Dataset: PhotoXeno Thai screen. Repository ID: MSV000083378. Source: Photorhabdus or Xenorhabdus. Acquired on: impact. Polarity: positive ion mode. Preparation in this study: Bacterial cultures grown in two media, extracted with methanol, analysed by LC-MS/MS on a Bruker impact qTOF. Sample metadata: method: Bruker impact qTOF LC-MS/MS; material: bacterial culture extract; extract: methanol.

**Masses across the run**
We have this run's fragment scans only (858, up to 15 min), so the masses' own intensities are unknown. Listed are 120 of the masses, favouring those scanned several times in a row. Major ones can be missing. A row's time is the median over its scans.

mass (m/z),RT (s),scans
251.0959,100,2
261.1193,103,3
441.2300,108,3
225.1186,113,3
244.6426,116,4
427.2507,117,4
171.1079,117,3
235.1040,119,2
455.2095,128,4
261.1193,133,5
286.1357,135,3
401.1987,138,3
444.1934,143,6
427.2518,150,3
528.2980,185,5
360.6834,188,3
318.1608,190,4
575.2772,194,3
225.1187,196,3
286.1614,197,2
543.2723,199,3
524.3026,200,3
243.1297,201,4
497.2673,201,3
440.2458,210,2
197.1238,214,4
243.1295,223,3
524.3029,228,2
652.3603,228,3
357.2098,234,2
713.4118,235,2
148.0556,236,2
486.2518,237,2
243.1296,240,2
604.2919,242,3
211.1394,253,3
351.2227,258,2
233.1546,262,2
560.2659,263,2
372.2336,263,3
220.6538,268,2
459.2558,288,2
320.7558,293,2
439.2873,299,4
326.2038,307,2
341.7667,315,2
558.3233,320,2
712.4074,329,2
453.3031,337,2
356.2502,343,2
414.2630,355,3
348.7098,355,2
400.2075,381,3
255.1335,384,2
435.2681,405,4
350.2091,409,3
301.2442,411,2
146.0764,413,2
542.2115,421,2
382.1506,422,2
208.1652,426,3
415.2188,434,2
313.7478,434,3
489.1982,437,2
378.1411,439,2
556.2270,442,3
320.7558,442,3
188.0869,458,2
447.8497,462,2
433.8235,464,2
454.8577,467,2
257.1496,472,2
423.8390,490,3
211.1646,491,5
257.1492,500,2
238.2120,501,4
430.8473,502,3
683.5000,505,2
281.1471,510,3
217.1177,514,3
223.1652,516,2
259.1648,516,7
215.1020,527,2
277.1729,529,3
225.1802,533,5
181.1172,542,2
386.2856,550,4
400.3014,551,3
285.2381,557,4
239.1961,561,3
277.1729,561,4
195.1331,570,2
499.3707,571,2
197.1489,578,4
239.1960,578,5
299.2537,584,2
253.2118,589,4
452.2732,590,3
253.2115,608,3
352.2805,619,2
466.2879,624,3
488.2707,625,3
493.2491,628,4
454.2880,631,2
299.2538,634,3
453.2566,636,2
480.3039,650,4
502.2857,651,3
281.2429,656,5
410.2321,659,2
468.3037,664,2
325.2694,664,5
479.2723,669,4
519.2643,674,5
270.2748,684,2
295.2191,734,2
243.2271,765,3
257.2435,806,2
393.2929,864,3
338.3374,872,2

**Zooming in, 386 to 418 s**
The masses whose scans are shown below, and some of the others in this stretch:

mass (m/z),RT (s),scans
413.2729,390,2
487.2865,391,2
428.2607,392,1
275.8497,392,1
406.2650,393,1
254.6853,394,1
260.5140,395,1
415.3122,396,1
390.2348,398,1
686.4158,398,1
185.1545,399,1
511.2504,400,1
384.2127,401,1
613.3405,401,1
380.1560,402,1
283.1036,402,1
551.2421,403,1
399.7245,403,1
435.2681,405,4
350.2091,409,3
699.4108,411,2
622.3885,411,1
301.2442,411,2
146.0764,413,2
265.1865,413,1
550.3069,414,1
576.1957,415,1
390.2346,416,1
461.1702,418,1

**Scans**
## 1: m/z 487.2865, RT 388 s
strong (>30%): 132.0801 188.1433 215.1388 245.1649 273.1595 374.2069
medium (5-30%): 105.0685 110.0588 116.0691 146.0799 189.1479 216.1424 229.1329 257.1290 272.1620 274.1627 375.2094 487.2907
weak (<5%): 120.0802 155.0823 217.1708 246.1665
Ion C26H39N4O5+, likely [M+H]+ of C26H38N4O5; structure open.
Peaks: m/z 487.2907 C26H39N4O5+ precursor; m/z 273.1595 C16H21N2O2+; m/z 245.1649 C15H21N2O+; m/z 229.1329 C14H17N2O+; m/z 217.1708 C14H21N2+; m/z 215.1388 C10H19N2O3+; m/z 188.1433 C13H18N+; m/z 146.0799 C6H12NO3+; m/z 132.0801 C9H10N+; m/z 120.0802 C8H10N+; m/z 116.0691 C5H10NO2+; m/z 110.0588 C6H8NO+; m/z 105.0685 C8H9+

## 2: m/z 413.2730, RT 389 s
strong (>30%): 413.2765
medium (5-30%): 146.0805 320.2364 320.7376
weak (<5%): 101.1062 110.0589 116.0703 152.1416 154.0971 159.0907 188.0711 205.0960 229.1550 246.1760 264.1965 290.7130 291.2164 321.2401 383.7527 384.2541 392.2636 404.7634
Low-mass fragments fit 116.0703 C5H10NO2+, 101.1062 C5H13N2+.

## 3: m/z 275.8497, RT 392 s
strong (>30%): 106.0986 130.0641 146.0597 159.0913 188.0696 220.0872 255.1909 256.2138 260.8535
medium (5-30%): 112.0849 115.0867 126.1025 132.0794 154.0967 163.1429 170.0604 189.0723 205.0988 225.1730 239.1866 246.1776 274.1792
Not annotated.

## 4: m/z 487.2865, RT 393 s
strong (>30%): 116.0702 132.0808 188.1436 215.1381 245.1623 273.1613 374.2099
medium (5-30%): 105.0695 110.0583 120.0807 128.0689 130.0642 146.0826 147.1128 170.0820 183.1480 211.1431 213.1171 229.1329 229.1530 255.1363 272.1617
Ion C26H39N4O5+, likely [M+H]+ of C26H38N4O5; structure open. This scan alone may not settle the call.
Peaks: m/z 374.2099 C25H28NO2+; m/z 273.1613 C16H21N2O2+; m/z 255.1363 C17H19O2+; m/z 245.1623 C15H21N2O+; m/z 229.1530 C11H21N2O3+; m/z 229.1329 C14H17N2O+; m/z 215.1381 C10H19N2O3+; m/z 213.1171 C5H17N4O5+; m/z 211.1431 C11H19N2O2+; m/z 188.1436 C13H18N+; m/z 183.1480 C10H19N2O+; m/z 170.0820 C8H12NO3+; m/z 147.1128 C6H15N2O2+; m/z 132.0808 C9H10N+; m/z 130.0642 C9H8N+; m/z 128.0689 C6H10NO2+; m/z 120.0807 C8H10N+; m/z 116.0702 C5H10NO2+; m/z 110.0583 C6H8NO+; m/z 105.0695 C8H9+

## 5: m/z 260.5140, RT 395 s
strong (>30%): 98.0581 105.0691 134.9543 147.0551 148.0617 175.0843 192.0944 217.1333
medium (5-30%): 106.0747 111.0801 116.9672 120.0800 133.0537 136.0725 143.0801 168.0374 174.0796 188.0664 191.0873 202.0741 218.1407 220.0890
Unassigned.

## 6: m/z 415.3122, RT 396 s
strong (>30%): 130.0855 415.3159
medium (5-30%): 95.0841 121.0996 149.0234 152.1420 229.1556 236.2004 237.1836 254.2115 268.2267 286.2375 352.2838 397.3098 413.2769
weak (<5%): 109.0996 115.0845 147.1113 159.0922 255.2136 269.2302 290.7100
Low-mass fragments fit 115.0845 C5H11N2O+.

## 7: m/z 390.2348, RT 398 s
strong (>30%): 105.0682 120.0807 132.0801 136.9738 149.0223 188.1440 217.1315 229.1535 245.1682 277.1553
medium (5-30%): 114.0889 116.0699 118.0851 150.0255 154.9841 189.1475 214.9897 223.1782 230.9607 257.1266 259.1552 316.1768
Best ion formula, uncertain: C21H32N3O4+. This scan alone may not settle the call.
Peaks: m/z 257.1266 C15H17N2O2+ (C6H15NO2 lost); m/z 229.1535 C11H21N2O3+ (C10H11NO lost); m/z 223.1782 C13H23N2O+ (C8H9NO3 lost); m/z 217.1315 C13H17N2O+ (C8H15NO3 lost); m/z 188.1440 C13H18N+; m/z 149.0223 C8H5O3+; m/z 132.0801 C9H10N+; m/z 120.0807 C8H10N+; m/z 118.0851 C5H12NO2+; m/z 116.0699 C5H10NO2+; m/z 114.0889 C6H12NO+; m/z 105.0682 C8H9+

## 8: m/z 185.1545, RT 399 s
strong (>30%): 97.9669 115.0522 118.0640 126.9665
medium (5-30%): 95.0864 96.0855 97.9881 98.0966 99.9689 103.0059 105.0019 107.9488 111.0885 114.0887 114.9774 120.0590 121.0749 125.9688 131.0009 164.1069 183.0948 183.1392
Low-mass fragments fit 95.0864 C7H11+.

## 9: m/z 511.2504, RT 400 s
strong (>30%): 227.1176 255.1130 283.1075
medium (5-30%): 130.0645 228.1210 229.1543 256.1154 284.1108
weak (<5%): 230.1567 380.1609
Ion C27H35N4O6+, likely [M+H]+ of C27H34N4O6; structure open.
Peaks: m/z 283.1075 C16H15N2O3+; m/z 229.1543 C11H21N2O3+; m/z 227.1176 C14H15N2O+; m/z 130.0645 C9H8N+

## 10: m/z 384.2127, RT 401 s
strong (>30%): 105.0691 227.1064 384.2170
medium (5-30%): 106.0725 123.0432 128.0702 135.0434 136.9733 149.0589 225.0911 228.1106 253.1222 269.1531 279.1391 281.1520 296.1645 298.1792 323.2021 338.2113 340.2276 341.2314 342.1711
Likely metal adduct ion.

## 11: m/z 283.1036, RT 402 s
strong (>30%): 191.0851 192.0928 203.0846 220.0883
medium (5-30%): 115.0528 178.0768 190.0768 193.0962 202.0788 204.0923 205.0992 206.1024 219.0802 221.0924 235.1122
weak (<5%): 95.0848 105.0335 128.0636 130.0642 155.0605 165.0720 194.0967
Reads as calcium adduct ion (CaC13H23O2S+).

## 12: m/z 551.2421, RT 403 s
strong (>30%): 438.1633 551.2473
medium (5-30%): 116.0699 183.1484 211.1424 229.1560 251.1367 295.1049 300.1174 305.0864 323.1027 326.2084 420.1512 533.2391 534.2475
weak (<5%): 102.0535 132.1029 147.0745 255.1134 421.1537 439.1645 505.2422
Low-mass fragments fit 132.1029 C6H14NO2+, 116.0699 C5H10NO2+, 102.0535 C4H8NO2+.

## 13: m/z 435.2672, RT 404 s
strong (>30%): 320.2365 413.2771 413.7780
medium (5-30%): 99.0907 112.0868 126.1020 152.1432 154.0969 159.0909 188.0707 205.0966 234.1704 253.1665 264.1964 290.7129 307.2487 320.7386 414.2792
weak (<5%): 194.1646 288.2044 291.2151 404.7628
Low-mass fragments fit 152.1432 C10H18N+, 99.0907 C5H11N2+.

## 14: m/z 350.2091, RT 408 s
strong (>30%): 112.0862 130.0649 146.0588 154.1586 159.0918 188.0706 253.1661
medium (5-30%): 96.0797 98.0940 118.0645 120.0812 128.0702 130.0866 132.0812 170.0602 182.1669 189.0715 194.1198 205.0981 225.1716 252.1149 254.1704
Low-mass fragments fit 154.1586 C10H20N+, 98.0940 C6H12N+. Formula candidates: C15H32N3O4S+ 0.11.

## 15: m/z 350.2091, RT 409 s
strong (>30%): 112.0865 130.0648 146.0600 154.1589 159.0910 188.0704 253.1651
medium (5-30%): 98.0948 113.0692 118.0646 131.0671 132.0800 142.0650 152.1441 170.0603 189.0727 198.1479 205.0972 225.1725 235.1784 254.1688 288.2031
Low-mass fragments fit 154.1589 C10H20N+, 152.1441 C10H18N+, 98.0948 C6H12N+. Formula candidates: C15H32N3O4S+ 0.12.

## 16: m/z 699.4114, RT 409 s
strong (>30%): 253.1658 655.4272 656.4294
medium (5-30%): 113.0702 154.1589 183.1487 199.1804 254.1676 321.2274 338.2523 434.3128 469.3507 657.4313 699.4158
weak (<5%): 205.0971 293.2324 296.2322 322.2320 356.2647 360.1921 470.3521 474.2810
Mass differences fit CO2 to 655.4272. Low-mass fragments fit 154.1589 C10H20N+.

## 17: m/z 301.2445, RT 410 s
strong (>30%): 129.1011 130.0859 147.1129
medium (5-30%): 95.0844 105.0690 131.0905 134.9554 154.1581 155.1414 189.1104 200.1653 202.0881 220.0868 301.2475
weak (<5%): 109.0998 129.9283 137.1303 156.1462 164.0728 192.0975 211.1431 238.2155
[M+H]+ of C16H32N2O3; best candidate, uncertain: Lys-C10:0, CCCCCCCCCC(=O)NC(CCCCN)C(=O)O. This scan alone may not settle the call.
Peaks: m/z 301.2475 C16H33N2O3+ precursor; m/z 238.2155 C15H28NO+ (CH5NO2 lost); m/z 200.1653 C11H22NO2+ (C5H11NO lost); m/z 155.1414 C10H19O+ (C6H14N2O2 lost); m/z 154.1581 C10H20N+ (C6H13NO3 lost); m/z 147.1129 C6H15N2O2+ (C10H18O lost); m/z 137.1303 C10H17+ (C6H16N2O3 lost); m/z 130.0859 C6H12NO2+ (C10H21NO lost); m/z 129.1011 C6H13N2O+ (C10H20O2 lost); m/z 109.0998 C8H13+ (C8H20N2O3 lost); m/z 105.0690 C8H9+; m/z 95.0844 C7H11+
Candidates for C16H32N2O3 [M+H]+, with the chance of each: Lys-C10:0, CCCCCCCCCC(=O)NC(CCCCN)C(=O)O (0.57); none of these (0.43)

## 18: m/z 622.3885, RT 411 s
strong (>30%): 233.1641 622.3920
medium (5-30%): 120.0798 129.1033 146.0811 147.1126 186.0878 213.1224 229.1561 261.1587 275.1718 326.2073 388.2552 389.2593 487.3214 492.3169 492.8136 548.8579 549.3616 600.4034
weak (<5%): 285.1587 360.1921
Low-mass fragments fit 129.1033 C6H13N2O+.

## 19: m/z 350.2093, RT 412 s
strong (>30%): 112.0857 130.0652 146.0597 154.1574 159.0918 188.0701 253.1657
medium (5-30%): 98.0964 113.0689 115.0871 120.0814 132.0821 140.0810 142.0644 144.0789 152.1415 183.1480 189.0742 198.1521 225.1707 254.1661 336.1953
Low-mass fragments fit 154.1574 C10H20N+, 115.0871 C5H11N2O+, 98.0964 C6H12N+. Formula candidates: C15H32N3O4S+ 0.12.

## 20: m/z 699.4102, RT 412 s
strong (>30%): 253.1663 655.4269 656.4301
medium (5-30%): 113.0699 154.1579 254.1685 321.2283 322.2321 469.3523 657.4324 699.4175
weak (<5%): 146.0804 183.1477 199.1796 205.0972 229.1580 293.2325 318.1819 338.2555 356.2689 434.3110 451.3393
Mass differences fit CO2 to 655.4269. Low-mass fragments fit 154.1579 C10H20N+.

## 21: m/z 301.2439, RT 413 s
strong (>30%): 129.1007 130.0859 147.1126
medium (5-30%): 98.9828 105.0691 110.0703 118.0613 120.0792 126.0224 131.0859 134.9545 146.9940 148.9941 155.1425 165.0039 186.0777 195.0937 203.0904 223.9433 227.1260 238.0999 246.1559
[M+H]+ of C16H32N2O3; a weak lead is Lys-C10:0, CCCCCCCCCC(=O)NC(CCCCN)C(=O)O or something close to it. This scan alone may not settle the call.
Peaks: m/z 155.1425 C10H19O+ (C6H14N2O2 lost); m/z 147.1126 C6H15N2O2+ (C10H18O lost); m/z 131.0859 C10H11+; m/z 130.0859 C6H12NO2+ (C10H21NO lost); m/z 129.1007 C6H13N2O+ (C10H20O2 lost); m/z 120.0792 C8H10N+; m/z 105.0691 C8H9+
Candidates for C16H32N2O3 [M+H]+, with the chance of each: Lys-C10:0, CCCCCCCCCC(=O)NC(CCCCN)C(=O)O (0.41); none of these (0.59)

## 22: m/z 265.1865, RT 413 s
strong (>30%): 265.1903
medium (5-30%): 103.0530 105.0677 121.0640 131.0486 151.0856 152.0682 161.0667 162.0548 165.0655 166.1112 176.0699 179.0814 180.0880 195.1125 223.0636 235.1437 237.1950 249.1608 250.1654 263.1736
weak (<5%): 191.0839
Best ion formula, uncertain: C15H25N2O2+.
Peaks: m/z 265.1903 C15H25N2O2+ precursor; m/z 249.1608 C14H21N2O2+ (CH4 lost); m/z 237.1950 C14H25N2O+ (CO lost); m/z 235.1437 C13H19N2O2+ (C2H6 lost); m/z 195.1125 C10H15N2O2+ (C5H10 lost); m/z 179.0814 C9H11N2O2+ (C6H14 lost); m/z 165.0655 C8H9N2O2+ (C7H16 lost); m/z 152.0682 C8H10NO2+ (C7H15N lost); m/z 151.0856 C8H11N2O+ (C7H14O lost); m/z 131.0486 C9H7O+; m/z 121.0640 C8H9O+ (C7H16N2O lost); m/z 105.0677 C8H9+ (C7H16N2O2 lost); m/z 103.0530 C8H7+ (C7H18N2O2 lost)

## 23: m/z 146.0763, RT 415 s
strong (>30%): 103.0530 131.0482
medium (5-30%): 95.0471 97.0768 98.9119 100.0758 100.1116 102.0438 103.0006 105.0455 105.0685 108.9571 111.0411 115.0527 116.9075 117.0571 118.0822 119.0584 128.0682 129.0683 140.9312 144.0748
Low-mass fragments fit 97.0768 C5H9N2+.

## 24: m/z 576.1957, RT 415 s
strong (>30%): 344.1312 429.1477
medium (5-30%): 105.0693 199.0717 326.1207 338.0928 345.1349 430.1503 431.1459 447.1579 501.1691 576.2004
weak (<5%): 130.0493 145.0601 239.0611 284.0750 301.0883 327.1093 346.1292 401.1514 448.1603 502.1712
Mass differences fit C2H5NO2 to 501.1691, C5H7NO3 to 447.1579.

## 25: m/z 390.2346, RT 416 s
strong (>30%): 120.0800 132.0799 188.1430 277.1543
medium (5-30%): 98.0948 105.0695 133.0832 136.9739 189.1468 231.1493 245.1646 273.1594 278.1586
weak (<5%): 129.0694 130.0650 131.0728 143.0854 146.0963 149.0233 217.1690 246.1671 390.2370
Best ion formula, uncertain: C21H32N3O4+.
Peaks: m/z 390.2370 C21H32N3O4+ precursor; m/z 273.1594 C16H21N2O2+ (C5H11NO2 lost); m/z 245.1646 C15H21N2O+ (C6H11NO3 lost); m/z 231.1493 C14H19N2O+ (C7H13NO3 lost); m/z 188.1430 C13H18N+; m/z 132.0799 C9H10N+; m/z 120.0800 C8H10N+; m/z 105.0695 C8H9+; m/z 98.0948 C6H12N+

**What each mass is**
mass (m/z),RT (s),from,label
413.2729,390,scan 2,unknown
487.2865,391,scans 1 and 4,probably C26H38N4O5 [M+H]+
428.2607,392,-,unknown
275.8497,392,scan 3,unknown
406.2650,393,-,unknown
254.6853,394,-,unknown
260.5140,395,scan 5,unknown
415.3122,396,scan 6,unknown
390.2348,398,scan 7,tentatively C21H32N3O4+
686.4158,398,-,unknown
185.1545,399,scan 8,unknown
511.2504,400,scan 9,probably C27H34N4O6 [M+H]+
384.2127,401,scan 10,probably a metal adduct ion
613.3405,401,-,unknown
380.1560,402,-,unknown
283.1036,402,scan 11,probably a calcium adduct ion
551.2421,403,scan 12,unknown
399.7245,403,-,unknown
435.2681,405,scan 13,unknown
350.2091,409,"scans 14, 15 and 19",unknown
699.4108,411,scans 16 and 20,unknown
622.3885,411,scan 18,unknown
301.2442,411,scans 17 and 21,"tentatively Lys-C10:0, C16H32N2O3 [M+H]+"
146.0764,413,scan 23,unknown
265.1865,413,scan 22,tentatively C15H25N2O2+
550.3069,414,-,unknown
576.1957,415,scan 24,unknown
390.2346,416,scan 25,tentatively C21H32N3O4+
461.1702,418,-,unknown